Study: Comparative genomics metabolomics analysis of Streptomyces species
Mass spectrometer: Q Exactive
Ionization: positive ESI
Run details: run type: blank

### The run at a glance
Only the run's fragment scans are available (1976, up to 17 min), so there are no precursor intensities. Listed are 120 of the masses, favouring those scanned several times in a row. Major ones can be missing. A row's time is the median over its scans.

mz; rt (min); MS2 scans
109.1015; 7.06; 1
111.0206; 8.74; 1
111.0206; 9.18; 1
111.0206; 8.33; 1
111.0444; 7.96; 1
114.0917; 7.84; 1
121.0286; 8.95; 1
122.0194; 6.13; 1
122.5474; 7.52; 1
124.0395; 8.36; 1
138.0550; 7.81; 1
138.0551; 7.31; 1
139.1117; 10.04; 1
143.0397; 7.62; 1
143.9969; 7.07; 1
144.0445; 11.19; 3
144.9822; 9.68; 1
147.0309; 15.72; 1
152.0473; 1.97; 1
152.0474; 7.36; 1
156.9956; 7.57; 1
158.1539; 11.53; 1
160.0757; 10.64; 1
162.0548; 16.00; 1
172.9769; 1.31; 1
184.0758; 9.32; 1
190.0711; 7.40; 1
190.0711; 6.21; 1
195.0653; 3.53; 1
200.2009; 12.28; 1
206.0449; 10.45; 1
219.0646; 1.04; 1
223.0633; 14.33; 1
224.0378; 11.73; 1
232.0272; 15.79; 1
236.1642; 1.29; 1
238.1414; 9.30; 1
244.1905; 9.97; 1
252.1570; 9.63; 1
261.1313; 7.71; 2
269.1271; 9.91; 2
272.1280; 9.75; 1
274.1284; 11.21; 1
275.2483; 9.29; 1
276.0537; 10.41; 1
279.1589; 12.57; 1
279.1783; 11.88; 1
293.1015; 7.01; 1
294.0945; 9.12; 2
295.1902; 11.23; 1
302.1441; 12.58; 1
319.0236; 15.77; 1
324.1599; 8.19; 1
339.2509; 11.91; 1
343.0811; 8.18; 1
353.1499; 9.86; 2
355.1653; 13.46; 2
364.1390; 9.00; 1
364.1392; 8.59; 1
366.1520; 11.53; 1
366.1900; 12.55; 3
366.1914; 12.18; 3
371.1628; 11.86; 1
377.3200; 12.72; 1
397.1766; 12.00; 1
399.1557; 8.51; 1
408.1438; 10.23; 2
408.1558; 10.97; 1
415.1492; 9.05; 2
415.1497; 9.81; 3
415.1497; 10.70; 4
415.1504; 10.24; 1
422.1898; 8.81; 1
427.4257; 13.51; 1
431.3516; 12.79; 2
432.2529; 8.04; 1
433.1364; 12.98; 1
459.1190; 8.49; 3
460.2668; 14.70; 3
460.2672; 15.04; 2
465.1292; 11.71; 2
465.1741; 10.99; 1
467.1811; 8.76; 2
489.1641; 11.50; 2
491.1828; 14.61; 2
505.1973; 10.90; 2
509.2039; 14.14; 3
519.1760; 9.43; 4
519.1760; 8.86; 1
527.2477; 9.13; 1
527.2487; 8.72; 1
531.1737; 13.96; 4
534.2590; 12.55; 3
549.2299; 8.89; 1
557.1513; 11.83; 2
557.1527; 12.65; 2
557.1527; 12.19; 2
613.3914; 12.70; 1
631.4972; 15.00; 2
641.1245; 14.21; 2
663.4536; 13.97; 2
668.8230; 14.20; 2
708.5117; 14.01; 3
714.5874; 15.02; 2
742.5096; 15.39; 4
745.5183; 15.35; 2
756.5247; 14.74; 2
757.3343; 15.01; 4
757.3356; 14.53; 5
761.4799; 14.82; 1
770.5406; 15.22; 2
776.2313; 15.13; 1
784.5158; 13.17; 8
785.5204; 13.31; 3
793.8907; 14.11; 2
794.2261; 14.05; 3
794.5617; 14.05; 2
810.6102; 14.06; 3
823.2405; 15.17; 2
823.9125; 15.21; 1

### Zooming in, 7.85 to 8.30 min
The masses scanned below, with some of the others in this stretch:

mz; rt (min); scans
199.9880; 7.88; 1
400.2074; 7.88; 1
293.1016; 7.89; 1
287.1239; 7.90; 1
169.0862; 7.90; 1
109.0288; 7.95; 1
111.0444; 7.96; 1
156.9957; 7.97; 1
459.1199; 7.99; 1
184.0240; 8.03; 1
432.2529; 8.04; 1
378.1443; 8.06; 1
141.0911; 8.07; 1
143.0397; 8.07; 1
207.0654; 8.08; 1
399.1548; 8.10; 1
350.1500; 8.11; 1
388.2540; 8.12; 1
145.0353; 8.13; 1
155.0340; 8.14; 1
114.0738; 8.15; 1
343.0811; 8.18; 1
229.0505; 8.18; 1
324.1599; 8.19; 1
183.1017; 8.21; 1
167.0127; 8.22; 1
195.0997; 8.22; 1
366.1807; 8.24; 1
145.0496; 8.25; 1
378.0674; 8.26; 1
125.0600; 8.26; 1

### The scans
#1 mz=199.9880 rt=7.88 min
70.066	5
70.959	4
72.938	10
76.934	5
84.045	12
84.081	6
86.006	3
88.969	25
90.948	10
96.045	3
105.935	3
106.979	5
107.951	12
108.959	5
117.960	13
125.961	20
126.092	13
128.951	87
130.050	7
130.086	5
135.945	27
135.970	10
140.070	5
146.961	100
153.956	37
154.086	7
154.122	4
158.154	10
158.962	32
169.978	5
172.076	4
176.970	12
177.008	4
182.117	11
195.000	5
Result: Reads as inorganic or metal-containing ion.

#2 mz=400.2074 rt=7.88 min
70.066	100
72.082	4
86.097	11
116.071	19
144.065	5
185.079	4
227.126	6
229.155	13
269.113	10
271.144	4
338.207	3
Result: Likely formula C18H29N3O7 ([M+H]+, ion C18H30N3O7+). Class: Carboxylic acids and derivatives.
Peaks:
70.066 C4H8N+
86.097 C5H12N+
116.071 C5H10NO2+
144.065 C6H10NO3+
229.155 C11H21N2O3+ loss of C7H9NO4
269.113 C12H17N2O5+ loss of C6H13NO2

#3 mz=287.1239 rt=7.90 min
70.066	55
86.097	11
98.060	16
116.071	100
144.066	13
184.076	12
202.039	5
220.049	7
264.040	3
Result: Tentative composition C12H19N2O6+.
Peaks:
70.066 C4H8N+
86.097 C5H12N+
98.060 C5H8NO+ loss of C7H11NO5
116.071 C5H10NO2+ loss of C7H9NO4
144.066 C6H10NO3+ loss of C6H9NO3

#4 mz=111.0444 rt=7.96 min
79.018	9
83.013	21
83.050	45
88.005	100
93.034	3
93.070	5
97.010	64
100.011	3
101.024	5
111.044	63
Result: Tentative composition C6H7O2+. Much of the strong signal is not assigned to this ion.

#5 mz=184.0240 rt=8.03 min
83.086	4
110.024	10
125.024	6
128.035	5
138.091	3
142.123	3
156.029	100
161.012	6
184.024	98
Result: Likely formula C7H5NO5 ([M+H]+, ion C7H6NO5+).
Possible structures for C7H5NO5 [M+H]+ (probability):
Chelidamic acid, O=C(O)c1cc(=O)cc(C(=O)O)[nH]1 0.12
6-formyloxy-4-oxo-1H-pyridine-2-carboxylic acid, O=COc1cc(=O)cc(C(=O)O)[nH]1 0.04
Enaminomycin A, NC1=C(C(=O)O)C(=O)C2OC2C1=O 0.04
not listed 0.80
Peaks:
110.024 C5H4NO2+ loss of C2H2O3
125.024 C6H5O3+ loss of CHNO2
128.035 C5H6NO3+ loss of C2O2
156.029 C6H6NO4+ loss of CO
184.024 C7H6NO5+ (precursor)

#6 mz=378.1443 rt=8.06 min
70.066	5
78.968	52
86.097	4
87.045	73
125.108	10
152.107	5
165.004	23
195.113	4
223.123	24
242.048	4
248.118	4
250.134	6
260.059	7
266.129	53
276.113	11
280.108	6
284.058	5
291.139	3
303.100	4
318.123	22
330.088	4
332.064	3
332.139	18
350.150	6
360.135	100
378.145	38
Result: Tentative composition C21H20N3O4+.
Peaks:
70.066 C4H8N+
87.045 C4H7O2+
125.108 C7H13N2+
152.107 C9H14NO+
223.123 C15H15N2+ loss of C6H5NO4
248.118 C16H14N3+ loss of C5H6O4
250.134 C16H16N3+ loss of C5H4O4
266.129 C16H16N3O+ loss of C5H4O3
280.108 C16H14N3O2+ loss of C5H6O2
350.150 C20H20N3O3+ loss of CO
360.135 C21H18N3O3+ loss of H2O
378.145 C21H20N3O4+ (precursor)

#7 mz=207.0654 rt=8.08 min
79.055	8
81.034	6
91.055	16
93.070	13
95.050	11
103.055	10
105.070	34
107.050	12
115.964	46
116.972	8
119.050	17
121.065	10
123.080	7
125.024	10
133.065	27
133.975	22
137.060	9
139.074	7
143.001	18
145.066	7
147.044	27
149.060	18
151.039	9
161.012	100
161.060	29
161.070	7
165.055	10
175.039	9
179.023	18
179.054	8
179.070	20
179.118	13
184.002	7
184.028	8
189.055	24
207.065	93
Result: Ion formula C11H11O4+; adduct and structure open.
Peaks:
79.055 C6H7+ loss of C5H4O4
81.034 C5H5O+ loss of C6H6O3
91.055 C7H7+ loss of C4H4O4
93.070 C7H9+ loss of C4H2O4
95.050 C6H7O+ loss of C5H4O3
103.055 C8H7+ loss of C3H4O4
105.070 C8H9+ loss of C3H2O4
107.050 C7H7O+ loss of C4H4O3
119.050 C8H7O+ loss of C3H4O3
121.065 C8H9O+ loss of C3H2O3
123.080 C8H11O+ loss of C3O3
125.024 C6H5O3+ loss of C5H6O
133.065 C9H9O+ loss of C2H2O3
137.060 C8H9O2+ loss of C3H2O2
145.066 C10H9O+ loss of CH2O3
147.044 C9H7O2+ loss of C2H4O2
149.060 C9H9O2+ loss of C2H2O2
151.039 C8H7O3+ loss of C3H4O
161.060 C10H9O2+ loss of CH2O2
165.055 C9H9O3+ loss of C2H2O
175.039 C10H7O3+ loss of CH4O
179.070 C10H11O3+ loss of CO
189.055 C11H9O3+ loss of H2O
207.065 C11H11O4+ (precursor)

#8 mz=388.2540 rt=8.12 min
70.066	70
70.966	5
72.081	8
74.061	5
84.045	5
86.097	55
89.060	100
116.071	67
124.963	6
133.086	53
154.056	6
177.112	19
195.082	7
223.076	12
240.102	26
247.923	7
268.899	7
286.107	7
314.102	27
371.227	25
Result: Ion formula C16H38NO9+; adduct and structure open. Class: Organooxygen compounds.
Peaks:
89.060 C4H9O2+
133.086 C6H13O3+
177.112 C8H17O4+

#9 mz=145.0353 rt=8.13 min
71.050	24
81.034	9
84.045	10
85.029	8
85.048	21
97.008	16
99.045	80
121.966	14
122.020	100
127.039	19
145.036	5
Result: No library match. Formula: undetermined.

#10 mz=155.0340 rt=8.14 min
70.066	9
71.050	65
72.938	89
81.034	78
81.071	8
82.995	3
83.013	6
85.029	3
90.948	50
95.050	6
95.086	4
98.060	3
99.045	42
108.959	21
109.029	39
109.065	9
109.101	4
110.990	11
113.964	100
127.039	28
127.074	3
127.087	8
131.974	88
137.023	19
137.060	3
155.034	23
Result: Ion formula C7H7O4+; adduct and structure open. This scan alone may not settle the call.

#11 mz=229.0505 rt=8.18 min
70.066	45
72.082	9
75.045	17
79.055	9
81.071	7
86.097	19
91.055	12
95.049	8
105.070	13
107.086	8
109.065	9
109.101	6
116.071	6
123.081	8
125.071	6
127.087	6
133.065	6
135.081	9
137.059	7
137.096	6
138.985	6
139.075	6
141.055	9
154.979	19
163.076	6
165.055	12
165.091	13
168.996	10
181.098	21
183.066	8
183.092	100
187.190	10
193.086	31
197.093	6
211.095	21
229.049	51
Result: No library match. Formula: undetermined. Fragments with one fitting formula: 91.055 C7H7+, 75.045 C3H7O2+, 72.082 C4H10N+, 70.066 C4H8N+. Possible markers: 70.066 (proline immonium).

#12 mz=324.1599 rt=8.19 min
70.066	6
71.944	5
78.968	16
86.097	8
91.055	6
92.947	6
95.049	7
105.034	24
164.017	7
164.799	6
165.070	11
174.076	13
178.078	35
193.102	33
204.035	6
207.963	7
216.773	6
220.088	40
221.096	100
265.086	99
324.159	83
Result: Ion formula C20H22NO3+; adduct and structure open.
Peaks:
70.066 C4H8N+
86.097 C5H12N+
91.055 C7H7+
95.049 C6H7O+
105.034 C7H5O+
165.070 C13H9+ loss of C7H13NO3
178.078 C14H10+•
193.102 C15H13+ loss of C5H9NO3
221.096 C16H13O+ loss of C4H9NO2
265.086 C17H13O3+ loss of C3H9N
324.159 C20H22NO3+ (precursor)

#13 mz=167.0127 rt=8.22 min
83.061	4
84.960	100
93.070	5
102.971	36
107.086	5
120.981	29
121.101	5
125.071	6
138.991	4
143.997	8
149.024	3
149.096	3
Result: Reads as inorganic or metal-containing ion.

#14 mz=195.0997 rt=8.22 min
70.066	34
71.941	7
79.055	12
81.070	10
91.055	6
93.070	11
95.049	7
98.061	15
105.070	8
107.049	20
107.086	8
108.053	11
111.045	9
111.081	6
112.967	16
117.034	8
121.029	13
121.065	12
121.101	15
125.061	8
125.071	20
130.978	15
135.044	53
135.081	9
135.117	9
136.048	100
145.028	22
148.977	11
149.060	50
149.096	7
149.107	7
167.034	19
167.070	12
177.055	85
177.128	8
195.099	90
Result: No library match. Formula: undetermined. Fragments with one fitting formula: 125.071 C6H9N2O+, 125.061 C7H9O2+, 121.101 C9H13+, 121.065 C8H9O+, 111.081 C7H11O+, 81.070 C6H9+.

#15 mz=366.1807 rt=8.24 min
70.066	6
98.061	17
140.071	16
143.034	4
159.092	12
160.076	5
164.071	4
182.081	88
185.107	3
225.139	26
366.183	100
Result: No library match. Formula candidates: C21H24N3O3+, score 0.47. Fragments with one fitting formula: 159.092 C10H11N2+, 140.071 C7H10NO2+, 98.061 C5H8NO+.

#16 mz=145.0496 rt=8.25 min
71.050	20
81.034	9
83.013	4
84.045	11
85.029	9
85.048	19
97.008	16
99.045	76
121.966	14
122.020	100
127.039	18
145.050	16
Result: Ion formula C6H9O4+; adduct and structure open. This scan alone may not settle the call.

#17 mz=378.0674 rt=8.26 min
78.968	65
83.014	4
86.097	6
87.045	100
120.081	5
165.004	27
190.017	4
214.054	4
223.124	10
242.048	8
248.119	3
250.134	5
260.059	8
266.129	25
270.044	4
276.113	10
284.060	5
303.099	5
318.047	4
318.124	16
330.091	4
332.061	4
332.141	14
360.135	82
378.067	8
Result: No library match. Formula: undetermined. Fragments with one fitting formula: 120.081 C8H10N+, 87.045 C4H7O2+, 86.097 C5H12N+.

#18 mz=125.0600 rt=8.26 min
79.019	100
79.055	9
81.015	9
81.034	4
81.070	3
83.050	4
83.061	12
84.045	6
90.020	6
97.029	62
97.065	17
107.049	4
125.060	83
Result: Ion formula C7H9O2+; adduct and structure open.
Peaks:
79.019 C5H3O+ loss of C2H6O
79.055 C6H7+ loss of CH2O2
83.050 C5H7O+ loss of C2H2O
97.029 C5H5O2+ loss of C2H4
97.065 C6H9O+ loss of CO
125.060 C7H9O2+ (precursor)

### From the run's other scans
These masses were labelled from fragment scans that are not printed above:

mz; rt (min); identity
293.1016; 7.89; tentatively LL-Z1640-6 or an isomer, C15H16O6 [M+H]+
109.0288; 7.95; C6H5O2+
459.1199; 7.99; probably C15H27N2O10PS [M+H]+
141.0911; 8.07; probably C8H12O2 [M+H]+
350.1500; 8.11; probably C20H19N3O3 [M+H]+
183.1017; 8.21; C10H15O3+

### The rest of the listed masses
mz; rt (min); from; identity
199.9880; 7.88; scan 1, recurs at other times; probably an inorganic or metal-containing ion (perhaps background, or a peak's tail)
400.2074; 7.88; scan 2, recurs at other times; probably C18H29N3O7 [M+H]+ (perhaps background, or a peak's tail)
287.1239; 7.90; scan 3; tentatively C12H19N2O6+
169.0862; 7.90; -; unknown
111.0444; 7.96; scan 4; tentatively C6H7O2+ (the spectrum may be mixed)
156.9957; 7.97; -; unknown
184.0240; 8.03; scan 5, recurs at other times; probably C7H5NO5 [M+H]+ (perhaps background, or a peak's tail)
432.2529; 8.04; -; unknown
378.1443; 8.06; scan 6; tentatively C21H20N3O4+
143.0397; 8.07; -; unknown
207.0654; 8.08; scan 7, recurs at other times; C11H11O4+ (perhaps background, or a peak's tail)
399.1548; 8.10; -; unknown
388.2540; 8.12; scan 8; C16H38NO9+
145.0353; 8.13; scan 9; unknown
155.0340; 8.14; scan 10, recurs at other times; probably C7H7O4+ (perhaps background, or a peak's tail)
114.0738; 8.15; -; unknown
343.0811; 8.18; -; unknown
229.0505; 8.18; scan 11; unknown
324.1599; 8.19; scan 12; C20H22NO3+
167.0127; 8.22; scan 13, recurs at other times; probably an inorganic or metal-containing ion (perhaps background, or a peak's tail)
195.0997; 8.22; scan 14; unknown
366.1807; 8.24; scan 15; unknown
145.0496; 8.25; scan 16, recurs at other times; probably C6H9O4+ (perhaps background, or a peak's tail)
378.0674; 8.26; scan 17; unknown
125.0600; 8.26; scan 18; C7H9O2+